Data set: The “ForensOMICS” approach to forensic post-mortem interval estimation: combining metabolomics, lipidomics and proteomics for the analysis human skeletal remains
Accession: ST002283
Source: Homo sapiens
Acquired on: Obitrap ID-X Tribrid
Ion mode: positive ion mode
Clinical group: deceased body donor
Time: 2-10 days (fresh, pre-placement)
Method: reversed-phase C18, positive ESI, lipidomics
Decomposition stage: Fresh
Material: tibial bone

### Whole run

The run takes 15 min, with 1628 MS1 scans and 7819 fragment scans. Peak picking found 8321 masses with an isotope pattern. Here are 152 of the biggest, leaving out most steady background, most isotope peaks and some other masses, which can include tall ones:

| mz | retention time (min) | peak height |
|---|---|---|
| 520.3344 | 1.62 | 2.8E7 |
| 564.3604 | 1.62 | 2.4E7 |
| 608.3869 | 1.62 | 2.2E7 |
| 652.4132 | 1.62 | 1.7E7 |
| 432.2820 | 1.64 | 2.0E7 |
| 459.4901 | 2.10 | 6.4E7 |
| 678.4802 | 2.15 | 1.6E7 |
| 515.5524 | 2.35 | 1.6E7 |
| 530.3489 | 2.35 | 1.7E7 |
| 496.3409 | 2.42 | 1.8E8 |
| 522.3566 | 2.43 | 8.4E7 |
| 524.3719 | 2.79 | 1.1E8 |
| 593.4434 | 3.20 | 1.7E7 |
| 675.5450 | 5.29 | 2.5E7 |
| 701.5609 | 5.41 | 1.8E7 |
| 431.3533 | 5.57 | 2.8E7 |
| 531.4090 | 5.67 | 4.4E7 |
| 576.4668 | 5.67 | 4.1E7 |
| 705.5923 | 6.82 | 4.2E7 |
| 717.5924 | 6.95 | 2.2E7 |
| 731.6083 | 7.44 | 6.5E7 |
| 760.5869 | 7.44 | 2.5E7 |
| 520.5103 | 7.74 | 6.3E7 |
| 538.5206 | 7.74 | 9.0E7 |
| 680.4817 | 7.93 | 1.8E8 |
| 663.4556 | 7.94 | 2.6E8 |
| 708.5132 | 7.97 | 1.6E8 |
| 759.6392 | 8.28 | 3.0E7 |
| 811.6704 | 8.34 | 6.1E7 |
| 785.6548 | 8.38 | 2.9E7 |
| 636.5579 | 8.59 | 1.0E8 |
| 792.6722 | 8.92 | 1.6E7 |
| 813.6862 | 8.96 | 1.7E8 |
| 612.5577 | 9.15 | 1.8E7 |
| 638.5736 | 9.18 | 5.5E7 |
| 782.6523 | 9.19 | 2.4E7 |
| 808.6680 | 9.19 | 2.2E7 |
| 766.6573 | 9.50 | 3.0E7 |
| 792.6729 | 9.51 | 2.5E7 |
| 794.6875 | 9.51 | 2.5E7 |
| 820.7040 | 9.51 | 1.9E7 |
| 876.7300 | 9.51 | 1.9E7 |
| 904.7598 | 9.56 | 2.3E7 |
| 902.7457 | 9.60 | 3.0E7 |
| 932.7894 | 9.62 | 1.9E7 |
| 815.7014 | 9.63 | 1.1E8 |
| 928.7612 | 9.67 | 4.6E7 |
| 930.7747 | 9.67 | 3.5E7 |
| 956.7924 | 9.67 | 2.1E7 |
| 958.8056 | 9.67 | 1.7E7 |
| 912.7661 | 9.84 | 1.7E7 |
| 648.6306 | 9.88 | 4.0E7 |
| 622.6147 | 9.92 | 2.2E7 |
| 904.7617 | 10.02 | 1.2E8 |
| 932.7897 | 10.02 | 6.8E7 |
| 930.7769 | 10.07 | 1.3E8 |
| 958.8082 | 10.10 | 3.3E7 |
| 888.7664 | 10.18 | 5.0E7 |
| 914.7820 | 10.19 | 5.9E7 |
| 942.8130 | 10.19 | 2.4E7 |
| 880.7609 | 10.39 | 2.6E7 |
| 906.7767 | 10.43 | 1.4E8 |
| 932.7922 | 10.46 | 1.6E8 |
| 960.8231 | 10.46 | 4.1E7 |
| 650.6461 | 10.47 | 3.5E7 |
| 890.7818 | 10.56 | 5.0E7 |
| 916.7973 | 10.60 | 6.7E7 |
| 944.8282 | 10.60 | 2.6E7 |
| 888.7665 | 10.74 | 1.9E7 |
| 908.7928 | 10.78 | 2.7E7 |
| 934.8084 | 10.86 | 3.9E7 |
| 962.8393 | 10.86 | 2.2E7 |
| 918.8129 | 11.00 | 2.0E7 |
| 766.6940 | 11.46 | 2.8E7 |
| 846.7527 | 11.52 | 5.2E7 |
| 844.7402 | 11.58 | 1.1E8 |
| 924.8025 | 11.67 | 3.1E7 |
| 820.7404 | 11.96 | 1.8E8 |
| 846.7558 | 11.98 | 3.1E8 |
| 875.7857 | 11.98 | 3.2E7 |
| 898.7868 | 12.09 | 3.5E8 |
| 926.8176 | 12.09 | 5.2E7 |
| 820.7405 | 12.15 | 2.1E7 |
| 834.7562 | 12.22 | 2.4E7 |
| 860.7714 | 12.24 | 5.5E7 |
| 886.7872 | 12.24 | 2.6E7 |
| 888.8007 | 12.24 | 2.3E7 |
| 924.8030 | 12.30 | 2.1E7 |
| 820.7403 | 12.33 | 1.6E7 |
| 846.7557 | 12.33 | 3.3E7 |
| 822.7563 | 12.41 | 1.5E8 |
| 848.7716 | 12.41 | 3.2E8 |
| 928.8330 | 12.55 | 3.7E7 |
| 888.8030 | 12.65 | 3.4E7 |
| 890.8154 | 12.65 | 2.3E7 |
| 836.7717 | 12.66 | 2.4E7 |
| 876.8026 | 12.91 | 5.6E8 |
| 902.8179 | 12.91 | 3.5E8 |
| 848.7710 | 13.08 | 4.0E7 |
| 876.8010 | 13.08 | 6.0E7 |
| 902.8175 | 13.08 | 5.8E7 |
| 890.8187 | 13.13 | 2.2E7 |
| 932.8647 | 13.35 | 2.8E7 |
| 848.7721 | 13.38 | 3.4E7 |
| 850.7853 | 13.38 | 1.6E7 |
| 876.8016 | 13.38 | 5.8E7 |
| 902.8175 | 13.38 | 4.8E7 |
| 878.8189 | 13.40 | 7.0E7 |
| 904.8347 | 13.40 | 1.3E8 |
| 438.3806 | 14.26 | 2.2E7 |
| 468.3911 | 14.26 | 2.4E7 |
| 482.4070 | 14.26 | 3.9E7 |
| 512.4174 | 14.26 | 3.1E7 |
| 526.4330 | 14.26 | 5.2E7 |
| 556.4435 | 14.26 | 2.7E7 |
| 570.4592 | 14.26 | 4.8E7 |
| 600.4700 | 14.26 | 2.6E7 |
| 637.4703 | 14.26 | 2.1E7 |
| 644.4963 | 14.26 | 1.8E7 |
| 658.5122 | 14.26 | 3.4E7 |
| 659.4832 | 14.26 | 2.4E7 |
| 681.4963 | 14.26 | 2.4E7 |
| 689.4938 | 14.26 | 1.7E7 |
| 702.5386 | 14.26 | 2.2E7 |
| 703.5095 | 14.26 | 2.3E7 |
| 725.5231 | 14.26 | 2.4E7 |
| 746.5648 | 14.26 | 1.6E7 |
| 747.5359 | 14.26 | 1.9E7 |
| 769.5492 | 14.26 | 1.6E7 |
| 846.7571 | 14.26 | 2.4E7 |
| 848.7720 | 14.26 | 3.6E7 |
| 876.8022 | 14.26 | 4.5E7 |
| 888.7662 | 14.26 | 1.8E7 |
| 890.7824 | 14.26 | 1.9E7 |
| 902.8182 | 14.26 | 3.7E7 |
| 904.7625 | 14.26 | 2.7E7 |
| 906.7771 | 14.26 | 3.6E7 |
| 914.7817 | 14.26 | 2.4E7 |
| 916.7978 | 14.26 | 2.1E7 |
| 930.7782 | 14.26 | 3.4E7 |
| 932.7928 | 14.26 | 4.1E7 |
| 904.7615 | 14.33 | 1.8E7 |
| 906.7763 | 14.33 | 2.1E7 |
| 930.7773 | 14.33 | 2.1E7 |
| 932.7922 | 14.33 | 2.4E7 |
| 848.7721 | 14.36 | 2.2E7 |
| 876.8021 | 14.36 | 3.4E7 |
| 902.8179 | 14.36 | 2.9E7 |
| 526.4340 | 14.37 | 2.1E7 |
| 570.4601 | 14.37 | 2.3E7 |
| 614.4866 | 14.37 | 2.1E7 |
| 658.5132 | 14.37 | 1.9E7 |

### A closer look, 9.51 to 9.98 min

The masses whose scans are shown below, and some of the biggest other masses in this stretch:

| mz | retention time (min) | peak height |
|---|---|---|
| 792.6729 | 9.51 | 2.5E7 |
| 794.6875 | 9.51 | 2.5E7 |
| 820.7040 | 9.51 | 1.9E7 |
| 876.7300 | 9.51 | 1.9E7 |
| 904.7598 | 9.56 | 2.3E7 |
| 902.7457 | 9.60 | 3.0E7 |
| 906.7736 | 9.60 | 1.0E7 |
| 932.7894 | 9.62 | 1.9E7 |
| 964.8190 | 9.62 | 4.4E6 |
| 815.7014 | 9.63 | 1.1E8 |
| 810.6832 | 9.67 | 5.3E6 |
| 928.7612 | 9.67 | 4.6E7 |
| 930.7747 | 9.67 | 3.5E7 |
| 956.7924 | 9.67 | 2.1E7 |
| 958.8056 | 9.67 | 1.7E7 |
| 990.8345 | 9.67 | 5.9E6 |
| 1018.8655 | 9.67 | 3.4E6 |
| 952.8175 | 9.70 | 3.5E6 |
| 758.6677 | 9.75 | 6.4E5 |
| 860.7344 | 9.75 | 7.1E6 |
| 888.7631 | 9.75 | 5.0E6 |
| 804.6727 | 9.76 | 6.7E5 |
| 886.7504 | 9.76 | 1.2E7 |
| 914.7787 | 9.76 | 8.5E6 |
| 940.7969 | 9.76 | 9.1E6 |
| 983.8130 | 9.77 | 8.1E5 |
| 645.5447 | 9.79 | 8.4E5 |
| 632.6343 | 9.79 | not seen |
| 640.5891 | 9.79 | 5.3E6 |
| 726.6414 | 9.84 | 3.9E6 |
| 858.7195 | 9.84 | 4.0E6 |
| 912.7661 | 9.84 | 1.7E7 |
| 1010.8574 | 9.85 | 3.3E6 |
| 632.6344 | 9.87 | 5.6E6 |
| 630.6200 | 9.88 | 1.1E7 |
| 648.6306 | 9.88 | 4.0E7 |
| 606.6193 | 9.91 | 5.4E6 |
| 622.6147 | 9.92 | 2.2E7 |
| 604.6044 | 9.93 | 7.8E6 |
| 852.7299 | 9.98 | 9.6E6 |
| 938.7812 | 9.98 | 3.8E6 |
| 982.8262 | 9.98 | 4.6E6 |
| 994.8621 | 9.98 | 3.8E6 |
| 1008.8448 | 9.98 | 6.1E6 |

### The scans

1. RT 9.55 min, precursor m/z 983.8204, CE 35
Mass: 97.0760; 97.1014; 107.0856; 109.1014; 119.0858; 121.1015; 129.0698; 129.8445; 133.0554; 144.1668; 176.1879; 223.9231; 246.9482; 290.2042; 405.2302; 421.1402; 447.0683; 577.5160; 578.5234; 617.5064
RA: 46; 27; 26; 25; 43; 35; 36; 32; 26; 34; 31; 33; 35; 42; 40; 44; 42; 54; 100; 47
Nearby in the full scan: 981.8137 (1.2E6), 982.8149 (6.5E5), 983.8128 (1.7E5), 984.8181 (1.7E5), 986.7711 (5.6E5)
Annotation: Small ions: 129.0698 C10H9+, 121.1015 C9H13+, 119.0858 C9H11+, 109.1014 C8H13+, 107.0856 C8H11+, 97.1014 C7H13+, 97.0760 C5H9N2+. No confident formula. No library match.

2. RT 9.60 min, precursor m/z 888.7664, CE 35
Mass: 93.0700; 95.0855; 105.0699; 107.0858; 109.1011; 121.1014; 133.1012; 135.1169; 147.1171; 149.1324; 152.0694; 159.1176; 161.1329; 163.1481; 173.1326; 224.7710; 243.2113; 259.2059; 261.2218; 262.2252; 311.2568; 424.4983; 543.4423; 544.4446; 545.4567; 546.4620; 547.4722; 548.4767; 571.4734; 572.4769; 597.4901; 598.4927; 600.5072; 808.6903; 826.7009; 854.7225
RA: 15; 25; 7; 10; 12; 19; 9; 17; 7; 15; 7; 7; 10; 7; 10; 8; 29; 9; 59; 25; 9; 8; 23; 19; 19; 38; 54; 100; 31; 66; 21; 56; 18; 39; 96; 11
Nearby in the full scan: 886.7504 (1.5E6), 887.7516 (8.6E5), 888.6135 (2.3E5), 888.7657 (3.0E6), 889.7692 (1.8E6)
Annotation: Ion formula probably C55H102NO7+.

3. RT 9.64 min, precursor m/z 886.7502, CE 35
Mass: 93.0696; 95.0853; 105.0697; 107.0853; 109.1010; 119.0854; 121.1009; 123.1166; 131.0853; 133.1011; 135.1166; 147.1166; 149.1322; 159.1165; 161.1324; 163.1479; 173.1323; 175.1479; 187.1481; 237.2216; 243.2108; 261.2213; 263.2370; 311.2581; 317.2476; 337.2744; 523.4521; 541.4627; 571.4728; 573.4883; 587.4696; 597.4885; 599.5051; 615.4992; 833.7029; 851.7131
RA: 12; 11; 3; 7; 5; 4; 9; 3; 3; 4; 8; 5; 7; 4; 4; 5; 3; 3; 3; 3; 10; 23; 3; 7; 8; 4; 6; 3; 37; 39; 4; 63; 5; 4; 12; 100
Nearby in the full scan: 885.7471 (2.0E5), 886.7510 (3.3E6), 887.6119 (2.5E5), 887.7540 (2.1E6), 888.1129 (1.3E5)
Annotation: Likely formula C55H96O7 ([M+NH4]+, ion C55H100NO7+).
Assigned peaks: 93.0696: C7H9+; 95.0853: C7H11+; 107.0853: C8H11+; 109.1010: C8H13+; 121.1009: C9H13+; 135.1166: C10H15+; 147.1166: C11H15+; 149.1322: C11H17+; 159.1165: C12H15+; 161.1324: C12H17+; 163.1479: C12H19+; 243.2108: C18H27+; 261.2213: C18H29O+; 311.2581: C19H35O3+; 317.2476: C21H33O2+; 523.4521: C36H59O2+; 571.4728: C37H63O4+; 573.4883: C37H65O4+; 587.4696: C37H63O5+; 597.4885: C39H65O4+; 599.5051: C39H67O4+; 833.7029: C55H93O5+ loss of 2 H2O + NH3; 851.7131: C55H95O6+ loss of H2O + NH3

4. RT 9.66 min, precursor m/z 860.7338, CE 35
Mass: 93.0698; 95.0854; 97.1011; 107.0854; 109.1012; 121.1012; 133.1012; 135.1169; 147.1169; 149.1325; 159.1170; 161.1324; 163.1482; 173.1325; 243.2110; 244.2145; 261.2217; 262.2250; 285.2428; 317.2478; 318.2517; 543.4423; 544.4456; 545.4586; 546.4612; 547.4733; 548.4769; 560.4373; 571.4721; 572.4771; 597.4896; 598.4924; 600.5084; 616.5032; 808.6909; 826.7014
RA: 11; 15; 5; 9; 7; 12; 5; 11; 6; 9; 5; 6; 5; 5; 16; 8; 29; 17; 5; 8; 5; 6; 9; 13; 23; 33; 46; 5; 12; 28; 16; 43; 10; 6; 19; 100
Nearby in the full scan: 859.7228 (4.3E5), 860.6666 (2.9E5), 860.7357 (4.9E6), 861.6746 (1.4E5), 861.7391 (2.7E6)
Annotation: Small ions: 163.1482 C12H19+, 161.1324 C12H17+, 149.1325 C11H17+, 147.1169 C11H15+, 135.1169 C10H15+, 121.1012 C9H13+, 109.1012 C8H13+, 107.0854 C8H11+, 95.0854 C7H11+, 93.0698 C7H9+. No confident formula. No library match.

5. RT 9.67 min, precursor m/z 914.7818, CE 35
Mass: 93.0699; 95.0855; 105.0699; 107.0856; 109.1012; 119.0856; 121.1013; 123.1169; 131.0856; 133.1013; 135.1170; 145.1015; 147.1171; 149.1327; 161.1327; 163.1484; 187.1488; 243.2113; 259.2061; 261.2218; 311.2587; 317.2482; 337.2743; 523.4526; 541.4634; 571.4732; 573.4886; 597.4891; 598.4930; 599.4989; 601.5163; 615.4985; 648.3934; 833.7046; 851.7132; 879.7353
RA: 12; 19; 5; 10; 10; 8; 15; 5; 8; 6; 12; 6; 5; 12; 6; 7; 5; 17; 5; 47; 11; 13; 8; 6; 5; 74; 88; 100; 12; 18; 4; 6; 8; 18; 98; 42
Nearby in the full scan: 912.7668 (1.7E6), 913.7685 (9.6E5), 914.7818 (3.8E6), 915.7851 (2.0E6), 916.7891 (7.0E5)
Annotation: Likely formula C57H100O7 ([M+NH4]+, ion C57H104NO7+). Class: Glycerolipids.
Assigned peaks: 93.0699: C7H9+; 95.0855: C7H11+; 105.0699: C8H9+; 107.0856: C8H11+; 109.1012: C8H13+; 119.0856: C9H11+; 121.1013: C9H13+; 123.1169: C9H15+; 131.0856: C10H11+; 135.1170: C10H15+; 145.1015: C11H13+; 147.1171: C11H15+; 149.1327: C11H17+; 161.1327: C12H17+; 163.1484: C12H19+; 187.1488: C14H19+; 243.2113: C18H27+; 259.2061: C18H27O+; 261.2218: C18H29O+; 311.2587: C19H35O3+; 317.2482: C21H33O2+; 337.2743: C21H37O3+; 523.4526: C36H59O2+; 541.4634: C36H61O3+; 571.4732: C37H63O4+; 573.4886: C37H65O4+; 597.4891: C39H65O4+; 615.4985: C39H67O5+; 833.7046: C55H93O5+; 851.7132: C55H95O6+

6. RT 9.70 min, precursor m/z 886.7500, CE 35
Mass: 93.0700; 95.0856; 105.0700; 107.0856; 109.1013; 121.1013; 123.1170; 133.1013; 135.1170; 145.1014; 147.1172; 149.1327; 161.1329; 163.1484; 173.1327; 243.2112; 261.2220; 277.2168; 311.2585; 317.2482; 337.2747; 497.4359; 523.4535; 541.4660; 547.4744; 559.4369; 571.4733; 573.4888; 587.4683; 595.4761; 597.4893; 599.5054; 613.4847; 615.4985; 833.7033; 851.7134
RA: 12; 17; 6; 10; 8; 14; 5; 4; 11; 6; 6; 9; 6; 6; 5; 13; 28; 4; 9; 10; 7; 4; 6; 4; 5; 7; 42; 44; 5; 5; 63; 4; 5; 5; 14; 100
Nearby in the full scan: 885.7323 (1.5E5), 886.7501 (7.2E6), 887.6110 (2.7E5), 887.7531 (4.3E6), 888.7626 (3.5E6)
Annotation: Likely formula C55H96O7 ([M+NH4]+, ion C55H100NO7+). Class: Glycerolipids.
Assigned peaks: 93.0700: C7H9+; 95.0856: C7H11+; 105.0700: C8H9+; 107.0856: C8H11+; 109.1013: C8H13+; 121.1013: C9H13+; 123.1170: C9H15+; 135.1170: C10H15+; 145.1014: C11H13+; 147.1172: C11H15+; 149.1327: C11H17+; 161.1329: C12H17+; 163.1484: C12H19+; 173.1327: C13H17+; 243.2112: C18H27+; 261.2220: C18H29O+; 277.2168: C18H29O2+; 311.2585: C19H35O3+; 317.2482: C21H33O2+; 337.2747: C21H37O3+; 497.4359: C34H57O2+; 547.4744: C35H63O4+; 559.4369: C35H59O5+; 571.4733: C37H63O4+; 573.4888: C37H65O4+; 587.4683: C37H63O5+; 597.4893: C39H65O4+; 599.5054: C39H67O4+; 613.4847: C39H65O5+; 615.4985: C39H67O5+; 833.7033: C55H93O5+ loss of 2 H2O + NH3; 851.7134: C55H95O6+ loss of H2O + NH3

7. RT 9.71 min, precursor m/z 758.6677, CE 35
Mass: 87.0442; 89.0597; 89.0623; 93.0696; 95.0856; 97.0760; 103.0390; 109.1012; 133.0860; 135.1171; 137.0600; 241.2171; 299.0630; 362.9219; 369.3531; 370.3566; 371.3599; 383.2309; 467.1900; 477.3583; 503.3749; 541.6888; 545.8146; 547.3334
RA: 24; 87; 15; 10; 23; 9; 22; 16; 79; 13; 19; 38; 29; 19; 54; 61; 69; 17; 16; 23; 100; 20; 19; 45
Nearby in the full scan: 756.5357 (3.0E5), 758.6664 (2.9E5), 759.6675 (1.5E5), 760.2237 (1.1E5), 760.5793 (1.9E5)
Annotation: Small ions: 137.0600 C8H9O2+, 135.1171 C10H15+, 109.1012 C8H13+, 103.0390 C4H7O3+, 97.0760 C5H9N2+, 95.0856 C7H11+, 93.0696 C7H9+, 89.0597 C4H9O2+, 87.0442 C4H7O2+. No confident formula. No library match.

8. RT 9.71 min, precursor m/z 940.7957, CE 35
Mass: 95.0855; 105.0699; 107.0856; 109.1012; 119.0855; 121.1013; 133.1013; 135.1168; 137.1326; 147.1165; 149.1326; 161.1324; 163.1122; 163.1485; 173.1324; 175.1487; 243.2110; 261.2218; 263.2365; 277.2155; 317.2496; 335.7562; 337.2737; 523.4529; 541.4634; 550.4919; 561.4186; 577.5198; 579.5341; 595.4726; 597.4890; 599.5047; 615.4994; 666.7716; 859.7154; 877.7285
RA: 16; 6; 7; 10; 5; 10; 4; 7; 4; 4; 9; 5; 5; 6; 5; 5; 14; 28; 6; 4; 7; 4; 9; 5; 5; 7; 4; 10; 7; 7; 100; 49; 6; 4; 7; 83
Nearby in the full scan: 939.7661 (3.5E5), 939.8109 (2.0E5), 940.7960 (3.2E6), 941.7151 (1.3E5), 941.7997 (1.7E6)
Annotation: Ion formula probably C59H106NO7+.
Assigned peaks: 95.0855: C7H11+; 105.0699: C8H9+; 107.0856: C8H11+; 109.1012: C8H13+; 119.0855: C9H11+; 121.1013: C9H13+; 135.1168: C10H15+; 149.1326: C11H17+; 161.1324: C12H17+; 163.1122: C11H15O+; 163.1485: C12H19+; 173.1324: C13H17+; 175.1487: C13H19+; 243.2110: C18H27+; 261.2218: C18H29O+; 263.2365: C18H31O+; 277.2155: C18H29O2+; 337.2737: C21H37O3+; 523.4529: C36H59O2+; 541.4634: C36H61O3+; 577.5198: C37H69O4+; 579.5341: C37H71O4+; 595.4726: C39H63O4+; 597.4890: C39H65O4+; 599.5047: C39H67O4+; 615.4994: C39H67O5+; 859.7154: C57H95O5+; 877.7285: C57H97O6+

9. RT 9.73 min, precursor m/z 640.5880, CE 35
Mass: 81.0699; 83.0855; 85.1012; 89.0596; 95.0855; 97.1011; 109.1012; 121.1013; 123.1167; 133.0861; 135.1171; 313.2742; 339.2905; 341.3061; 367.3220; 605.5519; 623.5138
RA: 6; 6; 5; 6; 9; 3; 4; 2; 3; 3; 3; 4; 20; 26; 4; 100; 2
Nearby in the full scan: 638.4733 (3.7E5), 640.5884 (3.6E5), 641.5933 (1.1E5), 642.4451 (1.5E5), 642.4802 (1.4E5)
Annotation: Fragments are those of a diacylglycerol. Mass fits DG 18:0_18:1, C39H74O5, as [M+NH4]+.
Assigned peaks: 81.0699: C6H9+; 83.0855: C6H11+; 85.1012: C6H13+; 95.0855: C7H11+; 313.2742: C19H37O3+; 339.2905: C21H39O3+; 341.3061: C21H41O3+; 367.3220: C23H43O3+; 605.5519: C39H73O4+ loss of H2O + NH3

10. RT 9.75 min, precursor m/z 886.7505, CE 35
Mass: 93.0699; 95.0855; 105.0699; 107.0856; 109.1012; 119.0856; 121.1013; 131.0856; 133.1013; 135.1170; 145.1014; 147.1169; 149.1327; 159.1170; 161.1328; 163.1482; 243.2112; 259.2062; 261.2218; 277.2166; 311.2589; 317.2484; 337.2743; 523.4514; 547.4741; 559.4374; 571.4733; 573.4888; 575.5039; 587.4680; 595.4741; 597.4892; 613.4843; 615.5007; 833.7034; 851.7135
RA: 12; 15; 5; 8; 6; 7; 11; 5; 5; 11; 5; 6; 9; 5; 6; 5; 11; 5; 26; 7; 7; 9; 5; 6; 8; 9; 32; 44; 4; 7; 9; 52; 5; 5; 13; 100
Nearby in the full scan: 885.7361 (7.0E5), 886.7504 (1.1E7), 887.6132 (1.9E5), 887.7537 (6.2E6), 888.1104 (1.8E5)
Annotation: Likely formula C55H96O7 ([M+NH4]+, ion C55H100NO7+). Class: Glycerolipids.
Assigned peaks: 93.0699: C7H9+; 95.0855: C7H11+; 105.0699: C8H9+; 107.0856: C8H11+; 109.1012: C8H13+; 119.0856: C9H11+; 121.1013: C9H13+; 131.0856: C10H11+; 135.1170: C10H15+; 145.1014: C11H13+; 147.1169: C11H15+; 149.1327: C11H17+; 159.1170: C12H15+; 161.1328: C12H17+; 163.1482: C12H19+; 243.2112: C18H27+; 259.2062: C18H27O+; 261.2218: C18H29O+; 277.2166: C18H29O2+; 311.2589: C19H35O3+; 317.2484: C21H33O2+; 337.2743: C21H37O3+; 523.4514: C36H59O2+; 547.4741: C35H63O4+; 559.4374: C35H59O5+; 571.4733: C37H63O4+; 573.4888: C37H65O4+; 575.5039: C37H67O4+; 587.4680: C37H63O5+; 597.4892: C39H65O4+; 613.4843: C39H65O5+; 615.5007: C39H67O5+; 833.7034: C55H93O5+ loss of 2 H2O + NH3; 851.7135: C55H95O6+ loss of H2O + NH3

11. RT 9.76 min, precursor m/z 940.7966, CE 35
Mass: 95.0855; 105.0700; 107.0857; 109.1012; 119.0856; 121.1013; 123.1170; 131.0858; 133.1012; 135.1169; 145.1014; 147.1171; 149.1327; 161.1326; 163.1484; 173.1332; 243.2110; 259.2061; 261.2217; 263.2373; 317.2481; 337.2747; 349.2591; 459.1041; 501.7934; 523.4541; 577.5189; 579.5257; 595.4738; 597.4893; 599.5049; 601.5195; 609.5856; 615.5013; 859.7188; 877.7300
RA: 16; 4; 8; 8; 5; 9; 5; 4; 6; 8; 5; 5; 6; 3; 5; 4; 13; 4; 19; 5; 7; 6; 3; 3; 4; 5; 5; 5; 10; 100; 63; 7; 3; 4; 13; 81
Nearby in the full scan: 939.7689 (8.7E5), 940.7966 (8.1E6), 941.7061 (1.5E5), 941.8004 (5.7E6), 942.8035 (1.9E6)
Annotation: Ion formula probably C59H106NO7+.
Assigned peaks: 95.0855: C7H11+; 107.0857: C8H11+; 109.1012: C8H13+; 119.0856: C9H11+; 121.1013: C9H13+; 123.1170: C9H15+; 131.0858: C10H11+; 135.1169: C10H15+; 145.1014: C11H13+; 147.1171: C11H15+; 149.1327: C11H17+; 163.1484: C12H19+; 173.1332: C13H17+; 243.2110: C18H27+; 261.2217: C18H29O+; 263.2373: C18H31O+; 317.2481: C21H33O2+; 337.2747: C21H37O3+; 577.5189: C37H69O4+; 595.4738: C39H63O4+; 597.4893: C39H65O4+; 599.5049: C39H67O4+; 601.5195: C39H69O4+; 859.7188: C57H95O5+; 877.7300: C57H97O6+

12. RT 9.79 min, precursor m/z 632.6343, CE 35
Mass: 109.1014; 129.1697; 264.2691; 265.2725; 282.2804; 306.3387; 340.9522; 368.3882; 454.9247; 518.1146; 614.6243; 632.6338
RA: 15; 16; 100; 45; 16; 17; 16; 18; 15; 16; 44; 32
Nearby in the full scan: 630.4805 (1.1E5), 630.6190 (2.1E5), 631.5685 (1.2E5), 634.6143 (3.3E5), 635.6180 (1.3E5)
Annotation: The ion is C42H82NO2+.
Assigned peaks: 109.1014: C8H13+; 264.2691: C18H34N+; 282.2804: C18H36NO+; 368.3882: C24H50NO+; 614.6243: C42H80NO+ loss of H2O; 632.6338: C42H82NO2+ (precursor)

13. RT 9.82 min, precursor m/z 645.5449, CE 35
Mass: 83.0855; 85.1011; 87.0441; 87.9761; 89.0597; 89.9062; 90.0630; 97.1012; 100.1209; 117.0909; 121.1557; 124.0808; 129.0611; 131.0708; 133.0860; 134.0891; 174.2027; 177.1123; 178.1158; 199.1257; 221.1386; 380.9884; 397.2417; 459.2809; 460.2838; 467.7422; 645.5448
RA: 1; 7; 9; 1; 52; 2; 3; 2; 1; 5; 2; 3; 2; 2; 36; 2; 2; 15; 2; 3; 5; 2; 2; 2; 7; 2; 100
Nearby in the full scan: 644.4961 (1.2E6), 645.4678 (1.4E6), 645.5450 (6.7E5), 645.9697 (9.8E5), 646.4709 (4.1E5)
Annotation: Appears at about the same time as scan 9, and together they fit one molecule, C39H74O5, as [M+NH4]+ there and [M+Na]+ here. So this ion is probably C39H74NaO5+.
Assigned peaks: 85.1011: C6H13+; 87.0441: C4H7O2+; 117.0909: C6H13O2+; 645.5448: C39H74NaO5+ (precursor)

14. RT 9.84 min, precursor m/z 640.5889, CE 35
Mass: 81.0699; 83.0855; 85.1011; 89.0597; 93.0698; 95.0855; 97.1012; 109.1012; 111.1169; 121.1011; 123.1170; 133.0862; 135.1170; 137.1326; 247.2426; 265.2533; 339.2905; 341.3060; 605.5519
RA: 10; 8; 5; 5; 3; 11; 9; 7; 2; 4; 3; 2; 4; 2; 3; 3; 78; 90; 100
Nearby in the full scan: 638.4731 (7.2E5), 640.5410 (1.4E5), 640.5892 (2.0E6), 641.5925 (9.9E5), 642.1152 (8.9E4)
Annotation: Fragments are those of a diacylglycerol. Mass fits DG 18:0_18:1, C39H74O5, as [M+NH4]+.
Assigned peaks: 81.0699: C6H9+; 83.0855: C6H11+; 85.1011: C6H13+; 95.0855: C7H11+; 97.1012: C7H13+; 109.1012: C8H13+; 339.2905: C21H39O3+; 341.3060: C21H41O3+; 605.5519: C39H73O4+ loss of H2O + NH3

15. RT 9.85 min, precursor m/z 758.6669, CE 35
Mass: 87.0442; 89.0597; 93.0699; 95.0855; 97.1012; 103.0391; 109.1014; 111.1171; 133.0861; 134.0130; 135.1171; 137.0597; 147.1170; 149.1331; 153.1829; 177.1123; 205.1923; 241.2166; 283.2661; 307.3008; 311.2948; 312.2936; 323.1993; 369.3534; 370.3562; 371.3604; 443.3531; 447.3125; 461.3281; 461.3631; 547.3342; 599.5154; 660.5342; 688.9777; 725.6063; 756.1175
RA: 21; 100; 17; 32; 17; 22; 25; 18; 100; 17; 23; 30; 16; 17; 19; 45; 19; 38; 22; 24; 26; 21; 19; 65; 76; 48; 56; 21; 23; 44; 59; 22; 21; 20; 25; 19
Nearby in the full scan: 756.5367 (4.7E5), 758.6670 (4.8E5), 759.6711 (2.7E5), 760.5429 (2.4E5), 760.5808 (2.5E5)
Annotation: Small ions: 149.1331 C11H17+, 147.1170 C11H15+, 135.1171 C10H15+, 111.1171 C8H15+, 109.1014 C8H13+, 103.0391 C4H7O3+, 97.1012 C7H13+, 95.0855 C7H11+, 93.0699 C7H9+, 89.0597 C4H9O2+, 87.0442 C4H7O2+. No confident formula. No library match.

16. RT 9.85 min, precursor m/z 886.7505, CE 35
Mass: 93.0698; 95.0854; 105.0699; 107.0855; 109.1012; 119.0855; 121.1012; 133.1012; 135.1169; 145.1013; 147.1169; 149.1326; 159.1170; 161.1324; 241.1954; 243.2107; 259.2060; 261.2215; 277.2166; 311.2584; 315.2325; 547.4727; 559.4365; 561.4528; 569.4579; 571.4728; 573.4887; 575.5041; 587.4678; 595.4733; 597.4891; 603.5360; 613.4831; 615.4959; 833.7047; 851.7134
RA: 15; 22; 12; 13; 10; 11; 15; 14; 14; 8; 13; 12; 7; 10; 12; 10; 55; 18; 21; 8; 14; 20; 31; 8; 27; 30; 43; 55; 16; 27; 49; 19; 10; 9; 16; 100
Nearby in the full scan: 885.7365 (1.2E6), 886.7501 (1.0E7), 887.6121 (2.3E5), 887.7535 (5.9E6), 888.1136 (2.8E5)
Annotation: Ion formula probably C55H100NO7+.
Assigned peaks: 93.0698: C7H9+; 95.0854: C7H11+; 105.0699: C8H9+; 107.0855: C8H11+; 109.1012: C8H13+; 119.0855: C9H11+; 121.1012: C9H13+; 135.1169: C10H15+; 145.1013: C11H13+; 147.1169: C11H15+; 149.1326: C11H17+; 159.1170: C12H15+; 161.1324: C12H17+; 241.1954: C18H25+; 243.2107: C18H27+; 259.2060: C18H27O+; 261.2215: C18H29O+; 277.2166: C18H29O2+; 311.2584: C19H35O3+; 315.2325: C21H31O2+; 547.4727: C35H63O4+; 559.4365: C35H59O5+; 561.4528: C35H61O5+; 569.4579: C37H61O4+; 571.4728: C37H63O4+; 573.4887: C37H65O4+; 575.5041: C37H67O4+; 587.4678: C37H63O5+; 597.4891: C39H65O4+; 603.5360: C39H71O4+; 613.4831: C39H65O5+; 833.7047: C55H93O5+ loss of 2 H2O + NH3; 851.7134: C55H95O6+ loss of H2O + NH3

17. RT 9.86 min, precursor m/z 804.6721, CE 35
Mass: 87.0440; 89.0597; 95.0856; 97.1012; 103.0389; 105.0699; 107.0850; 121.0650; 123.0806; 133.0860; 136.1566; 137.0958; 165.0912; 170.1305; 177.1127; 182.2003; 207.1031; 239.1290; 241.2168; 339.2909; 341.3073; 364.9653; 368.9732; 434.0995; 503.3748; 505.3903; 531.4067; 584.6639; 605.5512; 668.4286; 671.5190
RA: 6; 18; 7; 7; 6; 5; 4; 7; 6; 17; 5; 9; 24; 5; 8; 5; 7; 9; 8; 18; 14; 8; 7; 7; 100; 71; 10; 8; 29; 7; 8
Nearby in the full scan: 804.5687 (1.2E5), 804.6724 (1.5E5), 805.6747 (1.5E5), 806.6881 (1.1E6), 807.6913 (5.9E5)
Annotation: Ion formula probably C49H90NO7+.
Assigned peaks: 87.0440: C4H7O2+; 95.0856: C7H11+; 97.1012: C7H13+; 103.0389: C4H7O3+; 105.0699: C8H9+; 107.0850: C8H11+; 121.0650: C8H9O+; 123.0806: C8H11O+; 137.0958: C9H13O+; 165.0912: C10H13O2+; 241.2168: C15H29O2+; 339.2909: C21H39O3+; 341.3073: C24H39N+•; 503.3748: C31H51O5+; 505.3903: C31H53O5+; 531.4067: C33H55O5+; 605.5512: C39H73O4+

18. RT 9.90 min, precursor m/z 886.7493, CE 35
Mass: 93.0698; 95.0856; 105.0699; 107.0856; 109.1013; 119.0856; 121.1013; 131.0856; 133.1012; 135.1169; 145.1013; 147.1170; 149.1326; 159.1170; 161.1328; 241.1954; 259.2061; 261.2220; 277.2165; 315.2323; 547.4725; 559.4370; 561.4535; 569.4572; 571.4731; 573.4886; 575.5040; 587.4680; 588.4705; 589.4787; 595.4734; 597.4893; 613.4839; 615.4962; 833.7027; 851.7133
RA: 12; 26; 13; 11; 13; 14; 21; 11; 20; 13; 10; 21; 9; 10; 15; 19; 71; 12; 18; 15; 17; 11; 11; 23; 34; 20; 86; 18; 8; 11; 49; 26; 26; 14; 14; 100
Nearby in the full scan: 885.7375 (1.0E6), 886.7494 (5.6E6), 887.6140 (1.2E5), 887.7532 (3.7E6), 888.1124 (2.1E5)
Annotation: Ion formula probably C55H100NO7+.
Assigned peaks: 93.0698: C7H9+; 95.0856: C7H11+; 105.0699: C8H9+; 107.0856: C8H11+; 109.1013: C8H13+; 119.0856: C9H11+; 121.1013: C9H13+; 131.0856: C10H11+; 135.1169: C10H15+; 145.1013: C11H13+; 147.1170: C11H15+; 149.1326: C11H17+; 159.1170: C12H15+; 161.1328: C12H17+; 241.1954: C18H25+; 259.2061: C18H27O+; 261.2220: C18H29O+; 277.2165: C18H29O2+; 315.2323: C21H31O2+; 547.4725: C35H63O4+; 559.4370: C35H59O5+; 561.4535: C35H61O5+; 569.4572: C37H61O4+; 571.4731: C37H63O4+; 573.4886: C37H65O4+; 575.5040: C37H67O4+; 587.4680: C37H63O5+; 597.4893: C39H65O4+; 613.4839: C39H65O5+; 615.4962: C39H67O5+; 833.7027: C55H93O5+ loss of 2 H2O + NH3; 851.7133: C55H95O6+ loss of H2O + NH3

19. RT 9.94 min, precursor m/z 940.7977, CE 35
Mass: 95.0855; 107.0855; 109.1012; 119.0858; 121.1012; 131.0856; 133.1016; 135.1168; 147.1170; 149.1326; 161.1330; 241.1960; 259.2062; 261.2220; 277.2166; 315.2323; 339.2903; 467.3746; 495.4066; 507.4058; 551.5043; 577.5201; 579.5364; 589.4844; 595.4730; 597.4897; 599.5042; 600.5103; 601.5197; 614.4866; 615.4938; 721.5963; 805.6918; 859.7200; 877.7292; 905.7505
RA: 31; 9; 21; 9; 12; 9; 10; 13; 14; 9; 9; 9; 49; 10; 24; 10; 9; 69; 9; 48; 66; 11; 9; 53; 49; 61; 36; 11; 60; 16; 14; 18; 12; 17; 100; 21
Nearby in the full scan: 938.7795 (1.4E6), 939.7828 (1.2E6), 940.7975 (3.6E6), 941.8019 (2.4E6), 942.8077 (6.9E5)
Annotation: Ion formula probably C59H106NO7+. Another ion of the same compound would help confirm this.
Assigned peaks: 95.0855: C7H11+; 107.0855: C8H11+; 109.1012: C8H13+; 119.0858: C9H11+; 121.1012: C9H13+; 131.0856: C10H11+; 135.1168: C10H15+; 147.1170: C11H15+; 149.1326: C11H17+; 161.1330: C12H17+; 241.1960: C18H25+; 259.2062: C18H27O+; 261.2220: C18H29O+; 277.2166: C18H29O2+; 315.2323: C21H31O2+; 339.2903: C21H39O3+; 467.3746: C28H51O5+; 507.4058: C31H55O5+; 551.5043: C35H67O4+; 577.5201: C37H69O4+; 579.5364: C37H71O4+; 589.4844: C37H65O5+; 595.4730: C39H63O4+; 597.4897: C39H65O4+; 599.5042: C39H67O4+; 601.5197: C39H69O4+; 721.5963: C44H81O7+; 805.6918: C50H93O7+; 859.7200: C57H95O5+; 877.7292: C57H97O6+

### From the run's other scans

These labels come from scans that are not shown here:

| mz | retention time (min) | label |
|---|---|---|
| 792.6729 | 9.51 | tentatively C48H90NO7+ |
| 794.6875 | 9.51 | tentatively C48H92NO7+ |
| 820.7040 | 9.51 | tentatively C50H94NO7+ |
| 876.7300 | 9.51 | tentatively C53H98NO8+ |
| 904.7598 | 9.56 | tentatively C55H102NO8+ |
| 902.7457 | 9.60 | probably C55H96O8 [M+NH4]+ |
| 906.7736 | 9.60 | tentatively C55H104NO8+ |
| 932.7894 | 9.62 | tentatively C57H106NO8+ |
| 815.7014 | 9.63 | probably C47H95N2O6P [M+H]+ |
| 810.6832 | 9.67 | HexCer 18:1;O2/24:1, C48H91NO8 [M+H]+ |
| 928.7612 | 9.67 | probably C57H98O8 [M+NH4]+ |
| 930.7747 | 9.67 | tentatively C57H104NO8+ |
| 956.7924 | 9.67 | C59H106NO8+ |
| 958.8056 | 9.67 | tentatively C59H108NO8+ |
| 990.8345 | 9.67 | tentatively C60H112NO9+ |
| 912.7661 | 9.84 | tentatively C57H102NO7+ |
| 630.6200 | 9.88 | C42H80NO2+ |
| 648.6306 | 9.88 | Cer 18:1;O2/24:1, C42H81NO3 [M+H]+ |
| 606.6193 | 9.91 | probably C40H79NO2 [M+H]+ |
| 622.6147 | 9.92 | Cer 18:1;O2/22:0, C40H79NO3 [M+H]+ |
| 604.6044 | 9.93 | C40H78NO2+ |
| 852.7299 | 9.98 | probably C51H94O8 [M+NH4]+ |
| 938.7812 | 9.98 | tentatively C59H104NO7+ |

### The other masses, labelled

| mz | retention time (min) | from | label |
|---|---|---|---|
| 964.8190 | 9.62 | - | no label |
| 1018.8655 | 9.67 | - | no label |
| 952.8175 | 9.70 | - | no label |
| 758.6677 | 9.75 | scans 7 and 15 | no label |
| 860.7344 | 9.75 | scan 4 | no label |
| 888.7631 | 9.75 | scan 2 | tentatively C55H102NO7+ |
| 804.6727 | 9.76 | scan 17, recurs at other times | tentatively C49H90NO7+ (perhaps background, or a peak's tail) |
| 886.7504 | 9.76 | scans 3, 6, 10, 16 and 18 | probably C55H96O7 [M+NH4]+ |
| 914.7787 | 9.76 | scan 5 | probably C57H100O7 [M+NH4]+ |
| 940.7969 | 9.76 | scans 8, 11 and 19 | tentatively C59H106NO7+ |
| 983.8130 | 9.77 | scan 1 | no label |
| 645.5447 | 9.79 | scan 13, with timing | probably [M+Na]+ of the molecule that gives 640.5891 (DG 18:0_18:1) |
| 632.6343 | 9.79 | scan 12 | C42H82NO2+ (not in the survey scan, so doubtful) |
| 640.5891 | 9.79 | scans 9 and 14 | DG 18:0_18:1, C39H74O5 [M+NH4]+ |
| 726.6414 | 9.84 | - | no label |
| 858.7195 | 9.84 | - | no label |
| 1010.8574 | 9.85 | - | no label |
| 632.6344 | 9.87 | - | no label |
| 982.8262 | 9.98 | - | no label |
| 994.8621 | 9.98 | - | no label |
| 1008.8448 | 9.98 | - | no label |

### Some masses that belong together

- At 9.79 min, 2 masses probably come from one molecule, DG 18:0_18:1 (C39H74O5): 640.5891 [M+NH4]+ and 645.5447 [M+Na]+.